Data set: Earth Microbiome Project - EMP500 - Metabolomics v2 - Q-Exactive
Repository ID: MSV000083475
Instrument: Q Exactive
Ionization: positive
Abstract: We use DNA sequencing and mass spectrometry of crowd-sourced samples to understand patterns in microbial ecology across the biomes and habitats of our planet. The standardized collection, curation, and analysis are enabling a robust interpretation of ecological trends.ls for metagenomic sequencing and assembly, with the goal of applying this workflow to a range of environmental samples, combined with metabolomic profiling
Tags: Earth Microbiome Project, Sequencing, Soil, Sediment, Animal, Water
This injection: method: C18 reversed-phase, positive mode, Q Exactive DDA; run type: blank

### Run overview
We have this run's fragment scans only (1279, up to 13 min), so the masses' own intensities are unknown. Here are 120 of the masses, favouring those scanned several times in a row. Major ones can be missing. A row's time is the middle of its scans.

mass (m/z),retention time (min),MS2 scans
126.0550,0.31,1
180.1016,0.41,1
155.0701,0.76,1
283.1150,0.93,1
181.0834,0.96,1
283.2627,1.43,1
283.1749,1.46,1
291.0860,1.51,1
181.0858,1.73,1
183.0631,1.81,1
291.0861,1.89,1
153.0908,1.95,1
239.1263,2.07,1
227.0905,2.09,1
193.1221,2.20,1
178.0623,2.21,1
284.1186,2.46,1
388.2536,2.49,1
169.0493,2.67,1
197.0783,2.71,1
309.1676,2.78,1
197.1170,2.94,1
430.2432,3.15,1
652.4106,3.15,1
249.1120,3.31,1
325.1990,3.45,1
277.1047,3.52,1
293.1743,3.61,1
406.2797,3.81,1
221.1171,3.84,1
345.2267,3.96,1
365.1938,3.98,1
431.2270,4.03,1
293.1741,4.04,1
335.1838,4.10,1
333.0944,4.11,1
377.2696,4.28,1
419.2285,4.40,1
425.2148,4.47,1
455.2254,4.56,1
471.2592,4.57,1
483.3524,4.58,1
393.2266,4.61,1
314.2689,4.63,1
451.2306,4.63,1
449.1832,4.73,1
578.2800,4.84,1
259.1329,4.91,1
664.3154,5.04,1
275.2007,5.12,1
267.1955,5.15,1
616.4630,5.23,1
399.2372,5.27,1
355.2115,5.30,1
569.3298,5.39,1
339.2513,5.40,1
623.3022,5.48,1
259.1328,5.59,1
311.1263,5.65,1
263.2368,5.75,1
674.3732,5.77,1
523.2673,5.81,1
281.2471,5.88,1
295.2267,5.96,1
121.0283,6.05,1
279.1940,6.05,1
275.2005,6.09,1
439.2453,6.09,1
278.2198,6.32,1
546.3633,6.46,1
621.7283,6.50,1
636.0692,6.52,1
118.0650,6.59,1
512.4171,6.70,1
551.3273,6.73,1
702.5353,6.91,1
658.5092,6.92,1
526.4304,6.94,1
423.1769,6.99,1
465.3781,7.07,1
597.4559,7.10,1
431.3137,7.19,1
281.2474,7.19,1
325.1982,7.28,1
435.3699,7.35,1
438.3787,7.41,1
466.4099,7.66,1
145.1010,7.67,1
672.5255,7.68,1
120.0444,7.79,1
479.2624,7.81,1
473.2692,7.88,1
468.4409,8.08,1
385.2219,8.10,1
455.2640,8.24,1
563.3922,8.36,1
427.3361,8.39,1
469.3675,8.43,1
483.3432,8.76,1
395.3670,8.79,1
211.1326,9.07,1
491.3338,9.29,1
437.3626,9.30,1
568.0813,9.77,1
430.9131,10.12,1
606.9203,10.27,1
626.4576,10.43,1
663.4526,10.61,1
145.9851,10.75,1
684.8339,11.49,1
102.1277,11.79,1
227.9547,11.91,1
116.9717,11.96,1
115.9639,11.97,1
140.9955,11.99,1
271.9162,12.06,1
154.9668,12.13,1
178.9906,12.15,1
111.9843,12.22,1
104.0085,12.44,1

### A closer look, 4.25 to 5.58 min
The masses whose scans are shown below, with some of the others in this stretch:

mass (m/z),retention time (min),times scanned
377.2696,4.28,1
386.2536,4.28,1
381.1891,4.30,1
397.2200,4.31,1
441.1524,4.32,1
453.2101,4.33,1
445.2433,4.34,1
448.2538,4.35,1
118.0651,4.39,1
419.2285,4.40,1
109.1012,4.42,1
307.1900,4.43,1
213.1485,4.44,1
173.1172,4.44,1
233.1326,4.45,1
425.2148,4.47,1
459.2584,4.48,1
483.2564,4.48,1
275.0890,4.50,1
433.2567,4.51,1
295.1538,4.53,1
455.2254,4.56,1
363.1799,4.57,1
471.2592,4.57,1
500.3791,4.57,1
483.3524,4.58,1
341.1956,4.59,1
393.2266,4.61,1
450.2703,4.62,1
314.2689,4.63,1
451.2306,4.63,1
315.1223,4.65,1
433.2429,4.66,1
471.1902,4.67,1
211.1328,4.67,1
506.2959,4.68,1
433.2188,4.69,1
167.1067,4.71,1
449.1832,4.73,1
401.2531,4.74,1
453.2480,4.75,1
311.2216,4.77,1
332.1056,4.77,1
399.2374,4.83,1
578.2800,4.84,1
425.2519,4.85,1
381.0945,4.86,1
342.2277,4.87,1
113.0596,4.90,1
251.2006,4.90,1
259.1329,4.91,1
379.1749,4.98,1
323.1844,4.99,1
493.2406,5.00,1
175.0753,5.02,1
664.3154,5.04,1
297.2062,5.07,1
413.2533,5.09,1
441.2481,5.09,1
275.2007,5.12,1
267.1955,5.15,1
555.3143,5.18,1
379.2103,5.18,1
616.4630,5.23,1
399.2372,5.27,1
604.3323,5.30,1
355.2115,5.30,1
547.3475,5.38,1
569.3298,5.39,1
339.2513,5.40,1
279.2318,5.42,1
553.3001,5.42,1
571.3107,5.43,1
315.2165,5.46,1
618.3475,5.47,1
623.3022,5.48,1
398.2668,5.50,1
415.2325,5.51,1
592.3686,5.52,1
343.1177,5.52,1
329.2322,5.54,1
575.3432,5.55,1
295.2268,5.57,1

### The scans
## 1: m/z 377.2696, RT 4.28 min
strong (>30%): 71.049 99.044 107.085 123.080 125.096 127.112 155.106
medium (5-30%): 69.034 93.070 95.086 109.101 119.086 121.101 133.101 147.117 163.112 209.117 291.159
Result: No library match. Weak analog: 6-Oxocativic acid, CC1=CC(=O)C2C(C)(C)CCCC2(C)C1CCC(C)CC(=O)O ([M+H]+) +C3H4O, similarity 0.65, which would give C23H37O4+. Formula candidates: C23H37O4+ 0.82. If C23H37O4+: assigned product ions: 291.159 C17H23O4+, 209.117 C12H17O3+, 163.112 C11H15O+, 155.106 C9H15O2+, 147.117 C11H15+, 133.101 C10H13+, 127.112 C8H15O+, 125.096 C8H13O+, 123.080 C8H11O+, 121.101 C9H13+, 119.086 C9H11+, 109.101 C8H13+, 107.085 C8H11+, 99.044 C5H7O2+, 95.086 C7H11+, 93.070 C7H9+, 71.049 C4H7O+, 69.034 C4H5O+.

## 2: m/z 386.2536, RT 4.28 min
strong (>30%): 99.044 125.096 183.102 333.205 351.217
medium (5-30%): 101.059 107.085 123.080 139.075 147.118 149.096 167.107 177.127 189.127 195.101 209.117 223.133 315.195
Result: Best ion formula, uncertain: C20H36NO6+.
Assigned peaks:
  351.217 C20H31O5+ loss of H2O + NH3
  333.205 C20H29O4+ loss of 2 H2O + NH3
  315.195 C20H27O3+
  223.133 C13H19O3+ loss of C7H17NO3
  209.117 C12H17O3+ loss of C8H19NO3
  195.101 C11H15O3+ loss of C9H21NO3
  189.127 C13H17O+
  183.102 C10H15O3+
  177.127 C12H17O+
  167.107 C10H15O2+
  149.096 C10H13O+
  147.118 C11H15+
  139.075 C8H11O2+
  125.096 C8H13O+
  123.080 C8H11O+
  107.085 C8H11+
  101.059 C5H9O2+
  99.044 C5H7O2+

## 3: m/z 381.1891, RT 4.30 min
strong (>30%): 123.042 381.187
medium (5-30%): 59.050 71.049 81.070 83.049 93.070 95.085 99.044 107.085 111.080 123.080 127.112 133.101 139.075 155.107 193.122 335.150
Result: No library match. Formula candidates: C19H26N4NaO3+ 0.14; C18H30NaO7+ 0.11. Low-mass fragments fit 155.107 C9H15O2+, 133.101 C10H13+, 127.112 C8H15O+, 123.080 C8H11O+, 111.080 C7H11O+, 107.085 C8H11+, 99.044 C5H7O2+, 95.085 C7H11+, 93.070 C7H9+, 83.049 C5H7O+, 81.070 C6H9+, 71.049 C4H7O+, 59.050 C3H7O+.

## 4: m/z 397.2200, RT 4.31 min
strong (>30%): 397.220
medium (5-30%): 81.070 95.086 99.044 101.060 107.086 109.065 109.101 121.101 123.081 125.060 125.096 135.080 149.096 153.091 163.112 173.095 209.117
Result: Best ion formula, uncertain: C21H33O7+. This ion alone may not settle the call.
Assigned peaks:
  397.220 precursor
  209.117 C12H17O3+ loss of C9H16O4
  173.095 C12H13O+
  163.112 C11H15O+
  153.091 C9H13O2+
  149.096 C10H13O+
  135.080 C9H11O+
  125.096 C8H13O+
  125.060 C7H9O2+
  123.081 C8H11O+
  121.101 C9H13+
  109.101 C8H13+
  109.065 C7H9O+
  107.086 C8H11+
  101.060 C5H9O2+
  99.044 C5H7O2+
  95.086 C7H11+
  81.070 C6H9+

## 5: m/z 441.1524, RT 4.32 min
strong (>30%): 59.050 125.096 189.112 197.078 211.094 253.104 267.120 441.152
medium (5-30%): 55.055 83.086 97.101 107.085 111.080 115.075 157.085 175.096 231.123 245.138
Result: Likely formula C22H26O8 ([M+Na]+, ion C22H26NaO8+).
Assigned peaks:
  441.152 precursor
  267.120 C12H20NaO5+ loss of C10H6O3
  253.104 C11H18NaO5+ loss of C11H8O3
  245.138 C12H21O5+ loss of C10H5NaO3
  231.123 C11H19O5+
  211.094 C9H16NaO4+
  197.078 C8H14NaO4+
  189.112 C9H17O4+
  175.096 C8H15O4+
  157.085 C8H13O3+
  125.096 C8H13O+
  115.075 C6H11O2+
  111.080 C7H11O+
  107.085 C8H11+
  97.101 C7H13+
  83.086 C6H11+
  59.050 C3H7O+
  55.055 C4H7+

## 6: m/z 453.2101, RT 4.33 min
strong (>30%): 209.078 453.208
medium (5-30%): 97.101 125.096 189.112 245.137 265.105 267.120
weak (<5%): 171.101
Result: Likely formula C21H34O9 ([M+Na]+, ion C21H34NaO9+).
Assigned peaks:
  453.208 precursor
  267.120 C12H20NaO5+ loss of C9H14O4
  265.105 C12H18NaO5+ loss of C9H16O4
  245.137 C12H21O5+
  209.078 C9H14NaO4+
  189.112 C9H17O4+
  125.096 C8H13O+
  97.101 C7H13+

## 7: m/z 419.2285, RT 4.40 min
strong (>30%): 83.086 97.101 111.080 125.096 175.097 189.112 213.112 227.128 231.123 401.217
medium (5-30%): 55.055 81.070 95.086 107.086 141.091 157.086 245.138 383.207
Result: Best ion formula, uncertain: C20H35O9+.
Assigned peaks:
  401.217 C20H33O8+ loss of H2O
  383.207 C20H31O7+ loss of 2 H2O
  245.138 C12H21O5+ loss of C8H14O4
  231.123 C11H19O5+ loss of C9H16O4
  227.128 C12H19O4+ loss of C8H16O5
  213.112 C11H17O4+
  189.112 C9H17O4+
  175.097 C8H15O4+
  157.086 C8H13O3+
  141.091 C8H13O2+
  125.096 C8H13O+
  111.080 C7H11O+
  107.086 C8H11+
  97.101 C7H13+
  95.086 C7H11+
  83.086 C6H11+
  81.070 C6H9+
  55.055 C4H7+

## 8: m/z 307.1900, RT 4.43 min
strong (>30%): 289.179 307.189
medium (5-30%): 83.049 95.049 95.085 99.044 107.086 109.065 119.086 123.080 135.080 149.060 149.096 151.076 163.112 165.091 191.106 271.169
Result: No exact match. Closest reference: FA 18:3;O2 ([M+H-H2O]+ 293.2111), shifted by +13.9793 (+O -H2). That gives C18H27O4+. The link is tentative.
Assigned peaks:
  307.189 precursor
  289.179 C18H25O3+ loss of H2O
  191.106 C12H15O2+ loss of C6H12O2
  163.112 C11H15O+ loss of C7H12O3
  151.076 C9H11O2+ loss of C9H16O2
  149.096 C10H13O+ loss of C8H14O3
  149.060 C9H9O2+ loss of C9H18O2
  135.080 C9H11O+ loss of C9H16O3
  123.080 C8H11O+ loss of C10H16O3
  119.086 C9H11+ loss of C9H16O4
  109.065 C7H9O+ loss of C11H18O3
  107.086 C8H11+
  95.085 C7H11+
  95.049 C6H7O+
  83.049 C5H7O+

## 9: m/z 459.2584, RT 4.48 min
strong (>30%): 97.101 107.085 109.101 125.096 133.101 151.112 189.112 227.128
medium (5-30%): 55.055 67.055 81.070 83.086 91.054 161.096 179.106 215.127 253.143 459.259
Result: Best ion formula, uncertain: C23H39O9+.
Assigned peaks:
  459.259 precursor
  253.143 C14H21O4+
  227.128 C12H19O4+
  215.127 C11H19O4+
  189.112 C9H17O4+
  179.106 C11H15O2+
  161.096 C11H13O+
  151.112 C10H15O+
  133.101 C10H13+
  125.096 C8H13O+
  109.101 C8H13+
  107.085 C8H11+
  97.101 C7H13+
  91.054 C7H7+
  83.086 C6H11+
  81.070 C6H9+
  67.055 C5H7+
  55.055 C4H7+

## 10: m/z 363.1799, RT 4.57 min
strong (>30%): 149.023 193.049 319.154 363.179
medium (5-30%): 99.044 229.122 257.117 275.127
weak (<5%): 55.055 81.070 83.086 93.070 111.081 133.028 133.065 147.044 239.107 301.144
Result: The ion is C20H27O6+.
Assigned peaks:
  363.179 precursor
  319.154 C18H23O5+ loss of C2H4O
  301.144 C18H21O4+ loss of C2H6O2
  275.127 C16H19O4+ loss of C4H8O2
  257.117 C16H17O3+ loss of C4H10O3
  229.122 C15H17O2+ loss of C5H10O4
  193.049 C10H9O4+ loss of C10H18O2
  149.023 C8H5O3+
  147.044 C9H7O2+
  133.065 C9H9O+
  133.028 C8H5O2+
  111.081 C7H11O+
  99.044 C5H7O2+
  93.070 C7H9+
  83.086 C6H11+
  81.070 C6H9+
  55.055 C4H7+

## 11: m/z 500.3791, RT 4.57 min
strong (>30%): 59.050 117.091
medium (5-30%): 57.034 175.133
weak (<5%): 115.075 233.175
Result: [M+NH4]+ of C24H50O9, probably PPG (8), CC(O)COC(C)COC(C)COC(C)COC(C)COC(C)COC(C)COC(C)CO. Class: Organooxygen compounds.
Assigned peaks:
  233.175 C12H25O4+
  175.133 C9H19O3+
  117.091 C6H13O2+
  59.050 C3H7O+
  57.034 C3H5O+
Structure candidates for C24H50O9 [M+NH4]+, most likely first:
  PPG (8), CC(O)COC(C)COC(C)COC(C)COC(C)COC(C)COC(C)COC(C)CO, p=0.72
  CC(O)COC(C)COC(C)COC(C)COCC(C)OCC(C)OCC(C)OCC(C)O, p=0.06
  none of these, p=0.22

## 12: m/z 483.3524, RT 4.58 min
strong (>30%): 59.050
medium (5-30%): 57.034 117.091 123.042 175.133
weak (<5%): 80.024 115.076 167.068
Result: Elutes with scan 11, and the two masses fit one molecule, C24H50O9, as [M+NH4]+ there and [M+H]+ here. Formula C24H50O9, ion [M+H]+. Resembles PPG (8) (CC(O)COC(C)COC(C)COC(C)COC(C)COC(C)COC(C)COC(C)CO) but not peak for peak; possibly an isomer.
Assigned peaks:
  175.133 C9H19O3+
  117.091 C6H13O2+
  115.076 C6H11O2+
  59.050 C3H7O+
  57.034 C3H5O+

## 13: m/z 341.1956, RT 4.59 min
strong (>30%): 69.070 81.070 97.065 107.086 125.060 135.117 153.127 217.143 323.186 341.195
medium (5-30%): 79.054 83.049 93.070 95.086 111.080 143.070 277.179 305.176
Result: Likely formula C18H28O6 ([M+H]+, ion C18H29O6+).
Assigned peaks:
  341.195 precursor
  323.186 C18H27O5+ loss of H2O
  277.179 C17H25O3+ loss of CH2O2 + H2O
  217.143 C11H21O4+ loss of C7H8O2
  153.127 C10H17O+ loss of C8H12O5
  143.070 C7H11O3+ loss of C11H18O3
  135.117 C10H15+
  125.060 C7H9O2+
  111.080 C7H11O+
  107.086 C8H11+
  97.065 C6H9O+
  95.086 C7H11+
  93.070 C7H9+
  83.049 C5H7O+
  81.070 C6H9+
  79.054 C6H7+
  69.070 C5H9+

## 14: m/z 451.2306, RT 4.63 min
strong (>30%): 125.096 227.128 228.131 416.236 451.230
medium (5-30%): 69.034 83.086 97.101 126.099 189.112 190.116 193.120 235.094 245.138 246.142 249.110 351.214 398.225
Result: Best ion formula, uncertain: C22H36NaO8+. This ion alone may not settle the call.
Assigned peaks:
  451.230 precursor
  351.214 C18H32NaO5+ loss of C4H4O3
  249.110 C12H18NaO4+
  245.138 C12H21O5+
  235.094 C11H16NaO4+
  227.128 C12H19O4+
  193.120 C10H18NaO2+
  189.112 C9H17O4+
  125.096 C8H13O+
  97.101 C7H13+
  83.086 C6H11+
  69.034 C4H5O+

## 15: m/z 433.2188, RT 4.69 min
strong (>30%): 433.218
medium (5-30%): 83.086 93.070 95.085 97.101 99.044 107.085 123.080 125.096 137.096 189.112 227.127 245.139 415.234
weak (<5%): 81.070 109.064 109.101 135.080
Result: Likely formula C22H34O7 ([M+Na]+, ion C22H34NaO7+).
Assigned peaks:
  433.218 precursor
  245.139 C12H21O5+ loss of C10H13NaO2
  227.127 C12H19O4+
  189.112 C9H17O4+
  137.096 C9H13O+
  135.080 C9H11O+
  125.096 C8H13O+
  123.080 C8H11O+
  109.101 C8H13+
  109.064 C7H9O+
  107.085 C8H11+
  99.044 C5H7O2+
  97.101 C7H13+
  95.085 C7H11+
  93.070 C7H9+
  83.086 C6H11+
  81.070 C6H9+

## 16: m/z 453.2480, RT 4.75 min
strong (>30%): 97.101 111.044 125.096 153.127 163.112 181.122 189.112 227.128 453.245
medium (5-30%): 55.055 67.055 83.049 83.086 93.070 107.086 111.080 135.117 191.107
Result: The ion is C24H37O8+.
Assigned peaks:
  453.245 precursor
  227.128 C12H19O4+
  191.107 C12H15O2+
  189.112 C9H17O4+
  181.122 C11H17O2+
  163.112 C11H15O+
  153.127 C10H17O+
  135.117 C10H15+
  125.096 C8H13O+
  111.080 C7H11O+
  111.044 C6H7O2+
  107.086 C8H11+
  97.101 C7H13+
  93.070 C7H9+
  83.086 C6H11+
  83.049 C5H7O+
  67.055 C5H7+
  55.055 C4H7+

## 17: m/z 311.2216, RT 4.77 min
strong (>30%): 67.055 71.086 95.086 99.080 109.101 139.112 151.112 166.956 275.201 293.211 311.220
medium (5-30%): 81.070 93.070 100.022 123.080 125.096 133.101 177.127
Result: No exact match. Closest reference: FA 18:2;O ([M+H]+ 297.2424), shifted by +13.9793 (+O -H2). Ion C18H31O4+, neutral C18H30O4. Treat the relationship as a lead only.
Assigned peaks:
  311.220 precursor
  293.211 C18H29O3+ loss of H2O
  275.201 C18H27O2+ loss of 2 H2O
  177.127 C12H17O+ loss of C6H14O3
  151.112 C10H15O+ loss of C8H16O3
  133.101 C10H13+ loss of C8H18O4
  125.096 C8H13O+ loss of C10H18O3
  123.080 C8H11O+ loss of C10H20O3
  109.101 C8H13+
  99.080 C6H11O+
  95.086 C7H11+
  93.070 C7H9+
  81.070 C6H9+
  71.086 C5H11+
  67.055 C5H7+

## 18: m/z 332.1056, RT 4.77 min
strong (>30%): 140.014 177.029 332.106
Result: Best ion formula, uncertain: C12H24NNaO4PS+.
Assigned peaks:
  332.106 precursor
  177.029 C4H11NaO4P+ loss of C8H13NS
  140.014 C4H7NNaOS+ loss of C8H17O3P

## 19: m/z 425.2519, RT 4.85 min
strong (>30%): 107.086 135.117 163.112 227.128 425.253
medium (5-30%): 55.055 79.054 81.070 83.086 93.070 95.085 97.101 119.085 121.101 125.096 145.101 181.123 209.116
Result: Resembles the [M+H-H2O]+ spectrum of 2-[5-[2-[2-[5-(2-oxopropyl)oxolan-2-yl]propanoyloxy]butyl]oxolan-2-yl]propanoic acid (CCC(CC1CCC(C(C)C(=O)O)O1)OC(=O)C(C)C1CCC(CC(C)=O)O1, m/z 381.2272); the precursor differs by +C2H4O. Ion formula C23H37O7+. The formula is firmer than the structure.
Assigned peaks:
  425.253 precursor
  227.128 C12H19O4+ loss of C11H18O3
  181.123 C11H17O2+
  163.112 C11H15O+
  145.101 C11H13+
  135.117 C10H15+
  125.096 C8H13O+
  121.101 C9H13+
  119.085 C9H11+
  107.086 C8H11+
  97.101 C7H13+
  95.085 C7H11+
  93.070 C7H9+
  81.070 C6H9+
  79.054 C6H7+
  55.055 C4H7+

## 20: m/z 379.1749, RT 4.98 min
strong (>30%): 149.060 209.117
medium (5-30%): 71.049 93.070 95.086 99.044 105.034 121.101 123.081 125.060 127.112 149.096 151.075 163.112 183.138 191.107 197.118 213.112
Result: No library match. Formula candidates: C20H27O7+ 0.89. If C20H27O7+: fragment formulas: 213.112 C11H17O4+, 209.117 C12H17O3+, 197.118 C11H17O3+, 191.107 C12H15O2+, 183.138 C11H19O2+, 163.112 C11H15O+, 151.075 C9H11O2+, 149.096 C10H13O+, 149.060 C9H9O2+, 127.112 C8H15O+, 125.060 C7H9O2+, 123.081 C8H11O+, 121.101 C9H13+, 105.034 C7H5O+, 99.044 C5H7O2+, 95.086 C7H11+, 93.070 C7H9+, 71.049 C4H7O+.

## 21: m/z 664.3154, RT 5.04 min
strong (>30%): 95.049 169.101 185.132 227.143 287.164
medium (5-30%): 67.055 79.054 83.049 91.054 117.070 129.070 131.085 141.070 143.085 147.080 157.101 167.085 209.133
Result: Likely formula C30H46O15 ([M+NH4]+, ion C30H50NO15+).
Assigned peaks:
  287.164 C18H23O3+
  227.143 C16H19O+
  209.133 C16H17+
  185.132 C14H17+
  169.101 C13H13+
  167.085 C13H11+
  157.101 C12H13+
  147.080 C10H11O+
  143.085 C11H11+
  141.070 C11H9+
  131.085 C10H11+
  129.070 C10H9+
  117.070 C9H9+
  95.049 C6H7O+
  91.054 C7H7+
  83.049 C5H7O+
  79.054 C6H7+
  67.055 C5H7+

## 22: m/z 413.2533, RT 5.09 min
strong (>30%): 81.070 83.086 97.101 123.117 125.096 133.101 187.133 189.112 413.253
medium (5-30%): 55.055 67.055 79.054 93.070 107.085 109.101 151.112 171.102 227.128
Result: Best ion formula, uncertain: C22H37O7+.
Assigned peaks:
  413.253 precursor
  227.128 C12H19O4+ loss of C10H18O3
  189.112 C9H17O4+
  187.133 C10H19O3+
  171.102 C9H15O3+
  151.112 C10H15O+
  133.101 C10H13+
  125.096 C8H13O+
  123.117 C9H15+
  109.101 C8H13+
  107.085 C8H11+
  97.101 C7H13+
  93.070 C7H9+
  83.086 C6H11+
  81.070 C6H9+
  79.054 C6H7+
  67.055 C5H7+
  55.055 C4H7+

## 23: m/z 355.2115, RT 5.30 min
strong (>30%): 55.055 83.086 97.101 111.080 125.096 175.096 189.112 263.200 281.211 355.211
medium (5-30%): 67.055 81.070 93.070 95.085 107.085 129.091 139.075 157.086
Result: Best ion formula, uncertain: C19H31O6+.
Assigned peaks:
  355.211 precursor
  281.211 C17H29O3+ loss of C2H2O3
  263.200 C17H27O2+ loss of C2H4O4
  189.112 C9H17O4+ loss of C10H14O2
  175.096 C8H15O4+ loss of C11H16O2
  157.086 C8H13O3+ loss of C11H18O3
  139.075 C8H11O2+
  129.091 C7H13O2+
  125.096 C8H13O+
  111.080 C7H11O+
  107.085 C8H11+
  97.101 C7H13+
  95.085 C7H11+
  93.070 C7H9+
  83.086 C6H11+
  81.070 C6H9+
  67.055 C5H7+
  55.055 C4H7+

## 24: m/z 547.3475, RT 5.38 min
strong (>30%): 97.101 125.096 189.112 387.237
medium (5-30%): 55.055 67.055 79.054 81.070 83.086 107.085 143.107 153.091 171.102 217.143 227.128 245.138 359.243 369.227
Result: Likely formula C28H50O10 ([M+H]+, ion C28H51O10+).
Assigned peaks:
  387.237 C20H35O7+ loss of C8H16O3
  369.227 C20H33O6+ loss of C8H18O4
  359.243 C19H35O6+ loss of C9H16O4
  245.138 C12H21O5+
  227.128 C12H19O4+
  217.143 C11H21O4+
  189.112 C9H17O4+
  171.102 C9H15O3+
  153.091 C9H13O2+
  143.107 C8H15O2+
  125.096 C8H13O+
  107.085 C8H11+
  97.101 C7H13+
  83.086 C6H11+
  81.070 C6H9+
  79.054 C6H7+
  67.055 C5H7+
  55.055 C4H7+

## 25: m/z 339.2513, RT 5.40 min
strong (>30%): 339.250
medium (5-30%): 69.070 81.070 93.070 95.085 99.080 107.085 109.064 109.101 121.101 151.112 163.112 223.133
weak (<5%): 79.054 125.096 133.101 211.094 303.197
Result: Level 3: related to FA 18:3;O, with +C2H4O (+44.0262 Da). So [M+H]+ of C20H34O4. The scaffold is a hypothesis.
Assigned peaks:
  339.250 precursor
  163.112 C11H15O+ loss of C9H20O3
  151.112 C10H15O+ loss of C10H20O3
  133.101 C10H13+
  125.096 C8H13O+
  121.101 C9H13+
  109.101 C8H13+
  107.085 C8H11+
  99.080 C6H11O+
  95.085 C7H11+
  93.070 C7H9+
  81.070 C6H9+
  79.054 C6H7+
  69.070 C5H9+

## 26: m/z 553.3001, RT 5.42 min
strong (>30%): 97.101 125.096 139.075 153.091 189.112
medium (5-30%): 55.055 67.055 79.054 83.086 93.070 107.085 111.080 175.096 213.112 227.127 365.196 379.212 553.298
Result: Best ion formula, uncertain: C29H45O10+. This ion alone may not settle the call.
Assigned peaks:
  553.298 precursor
  379.212 C21H31O6+ loss of C8H14O4
  365.196 C20H29O6+ loss of C9H16O4
  227.127 C12H19O4+
  213.112 C11H17O4+
  189.112 C9H17O4+
  175.096 C8H15O4+
  153.091 C9H13O2+
  139.075 C8H11O2+
  125.096 C8H13O+
  111.080 C7H11O+
  107.085 C8H11+
  97.101 C7H13+
  93.070 C7H9+
  83.086 C6H11+
  79.054 C6H7+
  67.055 C5H7+
  55.055 C4H7+

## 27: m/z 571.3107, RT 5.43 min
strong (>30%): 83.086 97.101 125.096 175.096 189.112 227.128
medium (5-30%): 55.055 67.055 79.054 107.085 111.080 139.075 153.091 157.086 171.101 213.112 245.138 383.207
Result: Best ion formula, uncertain: C29H47O11+.
Assigned peaks:
  383.207 C20H31O7+ loss of C9H16O4
  245.138 C12H21O5+
  227.128 C12H19O4+
  213.112 C11H17O4+
  189.112 C9H17O4+
  175.096 C8H15O4+
  171.101 C9H15O3+
  157.086 C8H13O3+
  153.091 C9H13O2+
  139.075 C8H11O2+
  125.096 C8H13O+
  111.080 C7H11O+
  107.085 C8H11+
  97.101 C7H13+
  83.086 C6H11+
  79.054 C6H7+
  67.055 C5H7+
  55.055 C4H7+

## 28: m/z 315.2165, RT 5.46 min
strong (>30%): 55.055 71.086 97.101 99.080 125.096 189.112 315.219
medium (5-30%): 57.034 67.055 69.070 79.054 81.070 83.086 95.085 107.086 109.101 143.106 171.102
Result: Best ion formula, uncertain: C17H31O5+.
Assigned peaks:
  315.219 precursor
  189.112 C9H17O4+ loss of C8H14O
  171.102 C9H15O3+ loss of C8H16O2
  143.106 C8H15O2+ loss of C9H16O3
  125.096 C8H13O+ loss of C9H18O4
  109.101 C8H13+
  107.086 C8H11+
  99.080 C6H11O+
  97.101 C7H13+
  95.085 C7H11+
  83.086 C6H11+
  81.070 C6H9+
  79.054 C6H7+
  71.086 C5H11+
  69.070 C5H9+
  67.055 C5H7+
  57.034 C3H5O+
  55.055 C4H7+

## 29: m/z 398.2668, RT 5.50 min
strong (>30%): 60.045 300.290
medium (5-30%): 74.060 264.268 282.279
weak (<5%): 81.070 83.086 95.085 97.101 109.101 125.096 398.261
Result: C18H40NO6P, [M+H]+: SPBP 18:0;O3 or an isomer (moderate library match). The places of the oxygens and of any double bond are not determined.
Assigned peaks:
  300.290 C18H38NO2+ loss of H3PO4
  74.060 C3H8NO+
  60.045 C2H6NO+

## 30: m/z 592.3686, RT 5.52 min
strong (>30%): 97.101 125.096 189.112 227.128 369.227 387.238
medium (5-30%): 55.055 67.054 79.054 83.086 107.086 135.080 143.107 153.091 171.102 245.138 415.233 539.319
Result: Likely formula C29H50O11 ([M+NH4]+, ion C29H54NO11+).
Assigned peaks:
  415.233 C21H35O8+ loss of C8H19NO3
  387.238 C20H35O7+
  369.227 C20H33O6+
  245.138 C12H21O5+
  227.128 C12H19O4+
  189.112 C9H17O4+
  171.102 C9H15O3+
  153.091 C9H13O2+
  143.107 C8H15O2+
  135.080 C9H11O+
  125.096 C8H13O+
  107.086 C8H11+
  97.101 C7H13+
  83.086 C6H11+
  79.054 C6H7+
  67.054 C5H7+
  55.055 C4H7+

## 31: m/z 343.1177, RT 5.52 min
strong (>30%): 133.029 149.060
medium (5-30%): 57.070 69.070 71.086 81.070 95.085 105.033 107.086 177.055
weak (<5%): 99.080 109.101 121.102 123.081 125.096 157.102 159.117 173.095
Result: The ion is C19H19O6+.
Assigned peaks:
  177.055 C10H9O3+ loss of C9H10O3
  149.060 C9H9O2+ loss of C10H10O4
  133.029 C8H5O2+
  125.096 C8H13O+
  123.081 C8H11O+
  107.086 C8H11+
  105.033 C7H5O+
  95.085 C7H11+
  81.070 C6H9+
  71.086 C5H11+
  69.070 C5H9+
  57.070 C4H9+

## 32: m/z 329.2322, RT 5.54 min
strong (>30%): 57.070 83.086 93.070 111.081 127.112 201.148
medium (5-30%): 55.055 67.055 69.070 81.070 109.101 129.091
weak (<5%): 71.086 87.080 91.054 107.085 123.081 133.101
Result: Best ion formula, uncertain: C18H33O5+.
Assigned peaks:
  201.148 C11H21O3+ loss of C7H12O2
  129.091 C7H13O2+
  127.112 C8H15O+
  111.081 C7H11O+
  109.101 C8H13+
  107.085 C8H11+
  93.070 C7H9+
  91.054 C7H7+
  87.080 C5H11O+
  83.086 C6H11+
  81.070 C6H9+
  69.070 C5H9+
  67.055 C5H7+
  57.070 C4H9+
  55.055 C4H7+

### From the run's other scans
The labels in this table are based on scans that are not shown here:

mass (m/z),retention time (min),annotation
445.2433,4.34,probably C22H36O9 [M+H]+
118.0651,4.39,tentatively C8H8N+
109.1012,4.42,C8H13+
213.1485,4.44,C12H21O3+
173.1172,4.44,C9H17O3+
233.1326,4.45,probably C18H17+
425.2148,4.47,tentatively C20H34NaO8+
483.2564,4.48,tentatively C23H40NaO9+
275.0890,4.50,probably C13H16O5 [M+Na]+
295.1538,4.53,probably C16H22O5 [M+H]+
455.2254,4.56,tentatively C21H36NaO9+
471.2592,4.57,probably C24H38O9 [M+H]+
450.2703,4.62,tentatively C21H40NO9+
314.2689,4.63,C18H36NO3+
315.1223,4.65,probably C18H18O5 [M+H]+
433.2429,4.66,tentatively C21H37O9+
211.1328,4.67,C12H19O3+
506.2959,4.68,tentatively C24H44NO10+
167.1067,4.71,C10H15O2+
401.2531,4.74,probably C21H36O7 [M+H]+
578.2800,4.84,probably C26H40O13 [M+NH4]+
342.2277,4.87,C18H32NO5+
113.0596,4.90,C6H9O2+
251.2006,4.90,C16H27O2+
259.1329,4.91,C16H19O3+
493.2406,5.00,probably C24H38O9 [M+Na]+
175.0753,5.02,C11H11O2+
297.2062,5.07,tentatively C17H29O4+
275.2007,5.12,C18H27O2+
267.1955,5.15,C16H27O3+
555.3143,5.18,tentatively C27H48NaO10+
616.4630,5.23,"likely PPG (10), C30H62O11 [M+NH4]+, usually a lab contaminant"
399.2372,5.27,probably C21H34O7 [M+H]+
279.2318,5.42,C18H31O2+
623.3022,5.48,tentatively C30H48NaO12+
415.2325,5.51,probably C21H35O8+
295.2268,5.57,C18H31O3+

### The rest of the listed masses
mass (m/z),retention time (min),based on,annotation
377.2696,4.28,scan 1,unassigned
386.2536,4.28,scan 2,tentatively C20H36NO6+
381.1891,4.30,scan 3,unassigned
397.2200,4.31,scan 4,tentatively C21H33O7+
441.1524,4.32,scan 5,probably C22H26O8 [M+Na]+
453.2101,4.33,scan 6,probably C21H34O9 [M+Na]+
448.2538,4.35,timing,probably [M+NH4]+ of the molecule that gives 453.2101 (C21H34O9)
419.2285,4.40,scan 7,tentatively C20H35O9+
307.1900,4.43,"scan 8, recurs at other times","C18H27O4+ (perhaps background, or a peak's tail)"
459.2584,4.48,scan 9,tentatively C23H39O9+
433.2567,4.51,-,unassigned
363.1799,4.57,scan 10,C20H27O6+
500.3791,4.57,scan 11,"likely PPG (8), C24H50O9 [M+NH4]+, usually a lab contaminant"
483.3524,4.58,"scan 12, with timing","probably [M+H]+ of the molecule that gives 500.3791 (likely PPG (8)), usually a lab contaminant"
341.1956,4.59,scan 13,probably C18H28O6 [M+H]+
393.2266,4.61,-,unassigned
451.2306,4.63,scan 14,tentatively C22H36NaO8+
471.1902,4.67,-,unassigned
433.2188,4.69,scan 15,probably C22H34O7 [M+Na]+
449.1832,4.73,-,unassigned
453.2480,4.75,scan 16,C24H37O8+
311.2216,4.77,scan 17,probably C18H30O4 [M+H]+
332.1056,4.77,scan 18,tentatively C12H24NNaO4PS+
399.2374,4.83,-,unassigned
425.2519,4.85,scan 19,C23H37O7+
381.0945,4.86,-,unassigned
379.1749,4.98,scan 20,unassigned
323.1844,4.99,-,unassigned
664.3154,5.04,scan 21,probably C30H46O15 [M+NH4]+
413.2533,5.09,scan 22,tentatively C22H37O7+
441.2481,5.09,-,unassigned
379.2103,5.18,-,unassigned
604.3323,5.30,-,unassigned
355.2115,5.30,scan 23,tentatively C19H31O6+
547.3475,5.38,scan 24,probably C28H50O10 [M+H]+
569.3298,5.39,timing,probably [M+Na]+ of the molecule that gives 547.3475 (C28H50O10)
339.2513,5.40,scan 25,probably C20H34O4 [M+H]+
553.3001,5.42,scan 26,tentatively C29H45O10+
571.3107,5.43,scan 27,tentatively C29H47O11+
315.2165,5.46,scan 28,tentatively C17H31O5+
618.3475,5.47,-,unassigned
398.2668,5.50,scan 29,"tentatively SPBP 18:0;O3 or an isomer, C18H40NO6P [M+H]+"
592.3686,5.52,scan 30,probably C29H50O11 [M+NH4]+
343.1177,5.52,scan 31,C19H19O6+
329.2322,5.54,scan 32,tentatively C18H33O5+
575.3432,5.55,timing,probably [M+H]+ of the molecule that gives 592.3686 (C29H50O11)

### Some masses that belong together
- At 4.33 min, 2 masses probably come from one molecule, C21H34O9: 453.2101 [M+Na]+ and 448.2538 [M+NH4]+.
- At 4.57 min, 2 masses probably come from one molecule, likely PPG (8) (C24H50O9), usually a lab contaminant: 500.3791 [M+NH4]+ and 483.3524 [M+H]+.
- At 5.38 min, 2 masses probably come from one molecule, C28H50O10: 547.3475 [M+H]+ and 569.3298 [M+Na]+.
- At 5.52 min, 2 masses probably come from one molecule, C29H50O11: 592.3686 [M+NH4]+ and 575.3432 [M+H]+.